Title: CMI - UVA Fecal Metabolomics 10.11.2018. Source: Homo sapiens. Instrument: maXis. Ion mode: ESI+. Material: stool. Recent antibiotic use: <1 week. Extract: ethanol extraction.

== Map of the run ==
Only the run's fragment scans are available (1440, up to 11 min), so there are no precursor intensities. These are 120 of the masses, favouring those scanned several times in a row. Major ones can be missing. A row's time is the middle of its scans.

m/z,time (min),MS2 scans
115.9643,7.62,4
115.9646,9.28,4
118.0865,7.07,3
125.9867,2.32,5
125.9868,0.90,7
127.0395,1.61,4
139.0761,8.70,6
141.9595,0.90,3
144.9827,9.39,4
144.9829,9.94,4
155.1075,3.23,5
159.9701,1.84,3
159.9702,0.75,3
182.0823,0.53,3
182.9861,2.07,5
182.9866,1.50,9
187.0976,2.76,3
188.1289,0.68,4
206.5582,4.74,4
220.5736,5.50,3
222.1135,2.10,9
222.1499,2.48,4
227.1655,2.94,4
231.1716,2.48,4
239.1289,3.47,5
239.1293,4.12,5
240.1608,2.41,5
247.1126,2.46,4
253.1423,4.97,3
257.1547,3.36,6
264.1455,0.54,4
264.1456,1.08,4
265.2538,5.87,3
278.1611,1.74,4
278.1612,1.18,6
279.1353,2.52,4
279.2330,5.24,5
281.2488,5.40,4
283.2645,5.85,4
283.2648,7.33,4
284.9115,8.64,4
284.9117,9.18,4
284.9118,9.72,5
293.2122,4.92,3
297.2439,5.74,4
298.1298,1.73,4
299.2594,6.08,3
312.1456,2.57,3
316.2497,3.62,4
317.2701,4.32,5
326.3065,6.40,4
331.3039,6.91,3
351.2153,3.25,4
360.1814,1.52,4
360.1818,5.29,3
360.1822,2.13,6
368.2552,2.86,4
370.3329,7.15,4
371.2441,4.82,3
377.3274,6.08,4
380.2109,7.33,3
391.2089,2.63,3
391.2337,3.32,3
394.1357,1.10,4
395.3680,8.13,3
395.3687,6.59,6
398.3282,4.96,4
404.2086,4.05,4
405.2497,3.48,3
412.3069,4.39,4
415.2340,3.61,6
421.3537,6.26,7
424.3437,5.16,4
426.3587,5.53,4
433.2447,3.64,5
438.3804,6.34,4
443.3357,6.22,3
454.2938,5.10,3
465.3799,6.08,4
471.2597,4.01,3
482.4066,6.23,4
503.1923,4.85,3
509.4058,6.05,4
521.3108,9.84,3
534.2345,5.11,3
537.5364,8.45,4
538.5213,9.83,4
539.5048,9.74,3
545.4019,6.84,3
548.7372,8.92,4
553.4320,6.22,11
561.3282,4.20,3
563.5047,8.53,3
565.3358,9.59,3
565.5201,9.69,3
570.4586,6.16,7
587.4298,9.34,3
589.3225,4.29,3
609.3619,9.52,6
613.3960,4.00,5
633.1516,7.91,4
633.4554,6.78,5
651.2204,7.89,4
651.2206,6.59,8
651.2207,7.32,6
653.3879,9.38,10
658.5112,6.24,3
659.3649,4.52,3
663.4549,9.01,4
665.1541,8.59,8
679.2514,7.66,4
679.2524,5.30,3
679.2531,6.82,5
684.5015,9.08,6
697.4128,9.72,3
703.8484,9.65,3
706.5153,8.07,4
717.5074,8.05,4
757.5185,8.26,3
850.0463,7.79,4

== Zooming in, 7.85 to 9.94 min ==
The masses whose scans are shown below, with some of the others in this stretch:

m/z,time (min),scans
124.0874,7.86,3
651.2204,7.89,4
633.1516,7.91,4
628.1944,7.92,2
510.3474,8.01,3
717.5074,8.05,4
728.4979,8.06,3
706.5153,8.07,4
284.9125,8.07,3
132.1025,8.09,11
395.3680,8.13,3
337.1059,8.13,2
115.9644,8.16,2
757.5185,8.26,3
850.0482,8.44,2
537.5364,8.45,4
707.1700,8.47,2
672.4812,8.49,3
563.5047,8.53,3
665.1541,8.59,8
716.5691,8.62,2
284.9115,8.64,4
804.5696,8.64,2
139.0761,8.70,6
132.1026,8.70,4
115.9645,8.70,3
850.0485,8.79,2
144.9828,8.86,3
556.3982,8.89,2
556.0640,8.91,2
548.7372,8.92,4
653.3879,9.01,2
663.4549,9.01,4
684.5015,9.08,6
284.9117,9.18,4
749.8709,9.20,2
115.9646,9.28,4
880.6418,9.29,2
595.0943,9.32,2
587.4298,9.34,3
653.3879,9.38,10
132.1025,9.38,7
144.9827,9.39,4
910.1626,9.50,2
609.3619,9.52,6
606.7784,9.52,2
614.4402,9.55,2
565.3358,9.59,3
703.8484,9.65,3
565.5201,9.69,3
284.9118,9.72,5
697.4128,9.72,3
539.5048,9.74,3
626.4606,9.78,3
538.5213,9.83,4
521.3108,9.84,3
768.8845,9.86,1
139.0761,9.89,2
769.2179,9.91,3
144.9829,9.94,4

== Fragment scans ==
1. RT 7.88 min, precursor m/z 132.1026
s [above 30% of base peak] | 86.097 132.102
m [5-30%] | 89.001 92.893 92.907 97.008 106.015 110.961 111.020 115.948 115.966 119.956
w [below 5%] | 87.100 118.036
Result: [M+H]+ of C6H13NO2; a weak lead is Leucine, CC(C)CC(N)C(=O)O or something close to it. Likely class: Carboxylic acids and derivatives. A better scan would help confirm this.
Peak assignments:
  132.102 C6H14NO2+ (precursor)
  86.097 C5H12N+ loss of CH2O2

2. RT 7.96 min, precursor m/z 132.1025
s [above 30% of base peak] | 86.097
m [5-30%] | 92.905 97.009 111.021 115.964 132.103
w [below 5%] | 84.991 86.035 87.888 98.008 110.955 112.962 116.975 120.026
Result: [M+H]+ of C6H13NO2; a weak lead is Leucine, CC(C)CC(N)C(=O)O or something close to it. Likely class: Carboxylic acids and derivatives.
Peak assignments:
  132.103 C6H14NO2+ (precursor)
  86.097 C5H12N+ loss of CH2O2

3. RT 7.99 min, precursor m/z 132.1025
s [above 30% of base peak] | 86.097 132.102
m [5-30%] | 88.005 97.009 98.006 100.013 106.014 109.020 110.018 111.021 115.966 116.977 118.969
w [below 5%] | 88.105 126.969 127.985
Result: [M+H]+ of C6H13NO2; a weak lead is Leucine, CC(C)CC(N)C(=O)O or something close to it. A better scan would help confirm this.
Peak assignments:
  132.102 C6H14NO2+ (precursor)
  86.097 C5H12N+ loss of CH2O2

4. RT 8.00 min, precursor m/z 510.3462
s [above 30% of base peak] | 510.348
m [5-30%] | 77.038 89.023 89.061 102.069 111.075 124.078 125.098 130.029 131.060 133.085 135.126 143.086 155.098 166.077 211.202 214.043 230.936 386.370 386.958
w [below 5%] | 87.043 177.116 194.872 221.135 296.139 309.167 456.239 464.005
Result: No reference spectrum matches. No formula scored well. Low-mass fragments fit 143.086 C11H11+, 89.061 C4H9O2+, 89.023 C3H5O3+.

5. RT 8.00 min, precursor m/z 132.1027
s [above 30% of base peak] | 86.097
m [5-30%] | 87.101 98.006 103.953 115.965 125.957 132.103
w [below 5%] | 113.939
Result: [M+H]+ of C6H13NO2; a weak lead is Leucine, CC(C)CC(N)C(=O)O or something close to it. Likely class: Carboxylic acids and derivatives.
Peak assignments:
  132.103 C6H14NO2+ (precursor)
  86.097 C5H12N+ loss of CH2O2

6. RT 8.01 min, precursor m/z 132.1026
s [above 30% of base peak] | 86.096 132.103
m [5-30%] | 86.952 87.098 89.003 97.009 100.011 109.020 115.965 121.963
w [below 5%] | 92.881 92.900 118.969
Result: Ion formula C6H14NO2+; adduct and structure open. A better scan would help confirm this.

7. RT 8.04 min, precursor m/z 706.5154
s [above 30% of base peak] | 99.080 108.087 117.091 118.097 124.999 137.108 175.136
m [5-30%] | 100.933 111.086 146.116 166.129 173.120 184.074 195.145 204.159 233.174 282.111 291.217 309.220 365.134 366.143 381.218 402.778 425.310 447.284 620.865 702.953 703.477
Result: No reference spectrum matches. No formula scored well. Low-mass fragments fit 137.108 C8H13N2+, 118.097 C4H12N3O+.

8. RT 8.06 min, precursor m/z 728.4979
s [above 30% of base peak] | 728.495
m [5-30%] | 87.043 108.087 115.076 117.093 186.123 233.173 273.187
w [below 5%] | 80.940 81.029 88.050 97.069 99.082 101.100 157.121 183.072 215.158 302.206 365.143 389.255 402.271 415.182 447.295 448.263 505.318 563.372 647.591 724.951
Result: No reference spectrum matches. No formula scored well. Low-mass fragments fit 115.076 C6H11O2+.

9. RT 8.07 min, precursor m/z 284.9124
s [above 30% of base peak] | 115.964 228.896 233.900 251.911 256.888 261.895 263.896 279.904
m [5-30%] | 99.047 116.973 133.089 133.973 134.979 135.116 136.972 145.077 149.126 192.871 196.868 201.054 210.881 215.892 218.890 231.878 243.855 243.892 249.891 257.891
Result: Reads as inorganic or metal-containing ion.

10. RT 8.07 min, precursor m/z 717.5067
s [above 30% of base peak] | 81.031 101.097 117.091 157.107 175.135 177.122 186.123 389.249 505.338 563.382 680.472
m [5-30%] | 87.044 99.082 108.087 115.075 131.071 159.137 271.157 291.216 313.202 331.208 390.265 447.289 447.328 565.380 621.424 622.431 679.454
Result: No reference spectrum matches. No formula scored well. Low-mass fragments fit 131.071 C6H11O3+, 101.097 C6H13O+, 87.044 C4H7O2+.

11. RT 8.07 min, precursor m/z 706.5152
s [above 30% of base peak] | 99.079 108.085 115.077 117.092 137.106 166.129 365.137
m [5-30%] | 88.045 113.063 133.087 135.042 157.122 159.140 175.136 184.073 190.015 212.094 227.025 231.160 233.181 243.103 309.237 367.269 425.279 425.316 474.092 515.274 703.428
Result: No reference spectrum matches. No formula scored well. Low-mass fragments fit 133.087 C6H13O3+, 117.092 C6H13O2+, 115.077 C6H11O2+.

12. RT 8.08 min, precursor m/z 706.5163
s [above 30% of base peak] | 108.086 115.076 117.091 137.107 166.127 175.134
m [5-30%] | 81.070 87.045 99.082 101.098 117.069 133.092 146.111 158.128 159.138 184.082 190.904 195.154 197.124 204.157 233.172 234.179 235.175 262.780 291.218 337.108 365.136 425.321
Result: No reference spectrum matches. No formula scored well. Low-mass fragments fit 115.076 C6H11O2+, 81.070 C6H9+.

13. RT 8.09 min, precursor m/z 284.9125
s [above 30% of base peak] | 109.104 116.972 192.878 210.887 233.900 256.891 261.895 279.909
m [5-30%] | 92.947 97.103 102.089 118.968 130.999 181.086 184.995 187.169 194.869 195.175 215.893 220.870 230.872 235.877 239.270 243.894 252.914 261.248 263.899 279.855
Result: Reads as inorganic or metal-containing ion.

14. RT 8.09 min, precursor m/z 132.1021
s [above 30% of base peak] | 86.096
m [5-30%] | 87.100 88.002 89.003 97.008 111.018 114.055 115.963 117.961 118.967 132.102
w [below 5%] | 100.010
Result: Ion formula C6H14NO2+; adduct and structure open. A better scan would help confirm this.

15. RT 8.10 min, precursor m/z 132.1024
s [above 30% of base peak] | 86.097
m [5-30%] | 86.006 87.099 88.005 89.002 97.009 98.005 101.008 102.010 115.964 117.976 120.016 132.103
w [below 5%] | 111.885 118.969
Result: [M+H]+ of C6H13NO2; a weak lead is Leucine, CC(C)CC(N)C(=O)O or something close to it. Likely class: Carboxylic acids and derivatives.
Peak assignments:
  132.103 C6H14NO2+ (precursor)
  86.097 C5H12N+ loss of CH2O2

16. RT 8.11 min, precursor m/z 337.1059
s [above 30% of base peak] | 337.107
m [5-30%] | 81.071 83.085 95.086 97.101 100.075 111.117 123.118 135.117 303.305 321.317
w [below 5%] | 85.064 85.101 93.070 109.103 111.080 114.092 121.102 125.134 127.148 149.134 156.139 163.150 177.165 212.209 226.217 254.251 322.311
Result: Ion formula probably C18H18NaO5+. A better scan would help confirm this.

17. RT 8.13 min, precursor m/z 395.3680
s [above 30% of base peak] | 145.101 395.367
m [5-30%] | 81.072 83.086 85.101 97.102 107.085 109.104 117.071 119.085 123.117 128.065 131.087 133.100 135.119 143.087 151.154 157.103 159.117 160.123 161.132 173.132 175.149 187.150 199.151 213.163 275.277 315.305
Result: Ion formula probably C29H47+.

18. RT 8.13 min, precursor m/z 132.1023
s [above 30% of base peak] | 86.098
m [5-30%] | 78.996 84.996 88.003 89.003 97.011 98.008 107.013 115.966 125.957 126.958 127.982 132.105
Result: C6H14NO2+; most likely C6H13NO2 as [M+H]+. No structure assigned. Likely class: Carboxylic acids and derivatives.
Ranked candidates for C6H13NO2 [M+H]+:
  Leucine, CC(C)CC(N)C(=O)O (0.13)
  Isoleucine, CCC(C)C(N)C(=O)O (0.06)
  Norleucine, CCCCC(N)C(=O)O (0.04)
  other (0.77)
Peak assignments:
  86.098 C5H12N+ loss of CH2O2

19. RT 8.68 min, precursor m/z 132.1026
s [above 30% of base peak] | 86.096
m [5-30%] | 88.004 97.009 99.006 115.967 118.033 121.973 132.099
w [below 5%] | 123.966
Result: C6H14NO2+; most likely C6H13NO2 as [M+H]+. No structure assigned.
Ranked candidates for C6H13NO2 [M+H]+:
  Leucine, CC(C)CC(N)C(=O)O (0.13)
  Isoleucine, CCC(C)C(N)C(=O)O (0.06)
  Norleucine, CCCCC(N)C(=O)O (0.04)
  other (0.77)
Peak assignments:
  86.096 C5H12N+ loss of CH2O2

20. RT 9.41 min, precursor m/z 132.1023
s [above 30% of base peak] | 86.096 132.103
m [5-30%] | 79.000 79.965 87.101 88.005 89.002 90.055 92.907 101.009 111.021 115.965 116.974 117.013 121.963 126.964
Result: C6H14NO2+; most likely C6H13NO2 as [M+H]+. No structure assigned. Likely class: Carboxylic acids and derivatives.
Ranked candidates for C6H13NO2 [M+H]+:
  Leucine, CC(C)CC(N)C(=O)O (0.49)
  Isoleucine, CCC(C)C(N)C(=O)O (0.07)
  other (0.44)
Peak assignments:
  132.103 C6H14NO2+ (precursor)
  90.055 C3H8NO2+ loss of C3H6
  86.096 C5H12N+ loss of CH2O2

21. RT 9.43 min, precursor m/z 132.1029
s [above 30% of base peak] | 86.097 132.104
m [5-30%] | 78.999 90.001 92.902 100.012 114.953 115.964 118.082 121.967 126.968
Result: C6H14NO2+; most likely C6H13NO2 as [M+H]+. No structure assigned. Likely class: Carboxylic acids and derivatives.
Ranked candidates for C6H13NO2 [M+H]+:
  Leucine, CC(C)CC(N)C(=O)O (0.18)
  Isoleucine, CCC(C)C(N)C(=O)O (0.04)
  other (0.78)
Peak assignments:
  86.097 C5H12N+ loss of CH2O2

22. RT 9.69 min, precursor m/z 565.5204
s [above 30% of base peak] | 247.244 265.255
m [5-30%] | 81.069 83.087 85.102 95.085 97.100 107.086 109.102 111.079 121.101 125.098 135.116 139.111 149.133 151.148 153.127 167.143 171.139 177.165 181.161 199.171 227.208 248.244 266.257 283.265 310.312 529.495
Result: Ion formula C36H69O4+; adduct and structure open. Likely class: Fatty Acyls.
Peak assignments:
  283.265 C18H35O2+
  265.255 C18H33O+
  247.244 C18H31+
  199.171 C12H23O2+
  177.165 C13H21+
  171.139 C10H19O2+
  149.133 C11H17+
  121.101 C9H13+
  109.102 C8H13+
  107.086 C8H11+
  95.085 C7H11+
  85.102 C6H13+
  83.087 C6H11+
  81.069 C6H9+

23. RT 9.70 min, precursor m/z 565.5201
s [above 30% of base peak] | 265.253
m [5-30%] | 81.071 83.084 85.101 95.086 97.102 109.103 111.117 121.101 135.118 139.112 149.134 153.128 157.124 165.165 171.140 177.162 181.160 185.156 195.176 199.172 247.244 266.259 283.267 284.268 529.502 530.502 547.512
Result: Ion formula C36H69O4+; adduct and structure open.
Peak assignments:
  547.512 C36H67O3+ loss of H2O
  529.502 C36H65O2+ loss of 2 H2O
  265.253 C18H33O+
  247.244 C18H31+
  195.176 C13H23O+
  181.160 C12H21O+
  165.165 C12H21+
  153.128 C10H17O+
  149.134 C11H17+
  139.112 C9H15O+
  135.118 C10H15+
  121.101 C9H13+
  111.117 C8H15+
  109.103 C8H13+
  97.102 C7H13+
  95.086 C7H11+
  85.101 C6H13+
  81.071 C6H9+

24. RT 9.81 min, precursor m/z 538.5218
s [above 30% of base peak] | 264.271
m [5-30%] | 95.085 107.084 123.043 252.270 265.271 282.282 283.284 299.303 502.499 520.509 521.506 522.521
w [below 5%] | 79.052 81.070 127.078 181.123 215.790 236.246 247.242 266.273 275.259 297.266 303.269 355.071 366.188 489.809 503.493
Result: ceramide; Cer 18:1;O2/16:0; C34H67NO3; [M+H]+.
Peak assignments:
  520.509 C34H66NO2+ loss of H2O
  502.499 C34H64NO+ loss of 2 H2O
  282.282 C18H36NO+
  275.259 C16H35O3+
  264.271 C18H34N+
  252.270 C17H34N+
  247.242 C18H31+
  95.085 C7H11+

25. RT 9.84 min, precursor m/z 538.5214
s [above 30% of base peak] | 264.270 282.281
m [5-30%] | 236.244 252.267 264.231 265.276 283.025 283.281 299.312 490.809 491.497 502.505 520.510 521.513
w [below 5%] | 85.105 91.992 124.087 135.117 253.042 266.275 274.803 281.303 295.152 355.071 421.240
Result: Lipid: Cer 18:1;O2/16:0 (C34H67NO3, [M+H]+). Double-bond positions are not determined.
Peak assignments:
  520.510 C34H66NO2+ loss of H2O
  282.281 C18H36NO+
  264.270 C18H34N+
  135.117 C10H15+

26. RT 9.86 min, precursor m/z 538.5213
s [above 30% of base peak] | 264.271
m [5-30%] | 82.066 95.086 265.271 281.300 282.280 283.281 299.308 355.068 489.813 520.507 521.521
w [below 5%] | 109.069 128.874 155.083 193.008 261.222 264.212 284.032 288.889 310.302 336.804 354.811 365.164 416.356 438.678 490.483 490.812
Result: [M+H]+ of Cer 18:1;O2/16:0, C34H67NO3 (rule-based lipid annotation).
Peak assignments:
  282.280 C18H36NO+
  264.271 C18H34N+
  261.222 C18H29O+
  95.086 C7H11+
  82.066 C5H8N+

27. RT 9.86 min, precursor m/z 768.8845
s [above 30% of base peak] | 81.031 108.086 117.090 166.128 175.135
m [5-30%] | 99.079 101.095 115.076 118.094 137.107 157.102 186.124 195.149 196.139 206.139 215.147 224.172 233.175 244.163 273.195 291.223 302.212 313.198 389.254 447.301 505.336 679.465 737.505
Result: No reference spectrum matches. No formula scored well. Low-mass fragments fit 157.102 C12H13+, 115.076 C6H11O2+.

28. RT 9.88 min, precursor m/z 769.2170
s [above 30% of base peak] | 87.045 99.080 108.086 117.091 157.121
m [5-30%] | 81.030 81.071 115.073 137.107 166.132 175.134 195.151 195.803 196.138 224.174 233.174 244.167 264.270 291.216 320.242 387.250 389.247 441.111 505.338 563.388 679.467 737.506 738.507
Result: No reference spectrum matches. No formula scored well. Low-mass fragments fit 87.045 C4H7O2+, 81.071 C6H9+.

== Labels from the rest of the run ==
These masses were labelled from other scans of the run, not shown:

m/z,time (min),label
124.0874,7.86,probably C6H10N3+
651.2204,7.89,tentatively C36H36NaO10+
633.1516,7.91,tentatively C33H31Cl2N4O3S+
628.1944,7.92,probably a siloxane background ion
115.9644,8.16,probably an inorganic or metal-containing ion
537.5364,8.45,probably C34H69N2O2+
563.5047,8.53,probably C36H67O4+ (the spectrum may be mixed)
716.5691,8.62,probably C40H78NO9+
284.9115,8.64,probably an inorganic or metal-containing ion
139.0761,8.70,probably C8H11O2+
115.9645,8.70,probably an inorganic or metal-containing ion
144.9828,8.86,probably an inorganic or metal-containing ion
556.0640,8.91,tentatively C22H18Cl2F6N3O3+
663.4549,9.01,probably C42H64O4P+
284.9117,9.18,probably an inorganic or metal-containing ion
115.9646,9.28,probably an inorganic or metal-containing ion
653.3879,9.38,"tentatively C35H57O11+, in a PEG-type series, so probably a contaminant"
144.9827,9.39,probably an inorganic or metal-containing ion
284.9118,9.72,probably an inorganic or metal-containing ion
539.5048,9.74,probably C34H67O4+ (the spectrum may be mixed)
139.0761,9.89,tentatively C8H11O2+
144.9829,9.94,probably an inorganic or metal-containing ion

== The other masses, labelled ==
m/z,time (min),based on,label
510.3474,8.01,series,"likely an ethoxylated polymer, in a series with steps of C2H4O"
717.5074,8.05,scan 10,unassigned
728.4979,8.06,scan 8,unassigned
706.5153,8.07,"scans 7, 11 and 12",unassigned
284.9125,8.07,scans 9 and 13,probably an inorganic or metal-containing ion
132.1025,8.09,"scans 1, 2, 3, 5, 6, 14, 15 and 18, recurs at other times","tentatively Leucine or an isomer, C6H13NO2 [M+H]+ (perhaps background, or a peak's tail)"
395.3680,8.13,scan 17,tentatively C29H47+
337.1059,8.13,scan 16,tentatively C18H18NaO5+
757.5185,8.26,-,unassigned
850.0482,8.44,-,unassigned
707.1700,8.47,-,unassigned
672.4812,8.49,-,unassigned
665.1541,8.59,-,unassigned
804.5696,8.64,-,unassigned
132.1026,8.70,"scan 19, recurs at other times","probably C6H13NO2 [M+H]+ (perhaps background, or a peak's tail)"
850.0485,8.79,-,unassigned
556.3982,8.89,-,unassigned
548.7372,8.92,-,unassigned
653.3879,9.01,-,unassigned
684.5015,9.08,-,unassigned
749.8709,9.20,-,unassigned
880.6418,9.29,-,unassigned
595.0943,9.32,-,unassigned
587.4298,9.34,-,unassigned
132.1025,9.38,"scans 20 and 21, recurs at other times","probably C6H13NO2 [M+H]+ (perhaps background, or a peak's tail)"
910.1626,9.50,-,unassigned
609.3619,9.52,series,"likely an ethoxylated polymer, in a series with steps of C2H4O"
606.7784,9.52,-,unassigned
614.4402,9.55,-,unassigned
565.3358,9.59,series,"likely an ethoxylated polymer, in a series with steps of C2H4O"
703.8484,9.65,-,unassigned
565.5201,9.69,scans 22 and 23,C36H69O4+
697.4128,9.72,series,"likely an ethoxylated polymer, in a series with steps of C2H4O"
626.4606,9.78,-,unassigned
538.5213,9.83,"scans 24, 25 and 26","Cer 18:1;O2/16:0, C34H67NO3 [M+H]+"
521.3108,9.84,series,"likely an ethoxylated polymer, in a series with steps of C2H4O"
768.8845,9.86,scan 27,unassigned
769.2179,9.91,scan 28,unassigned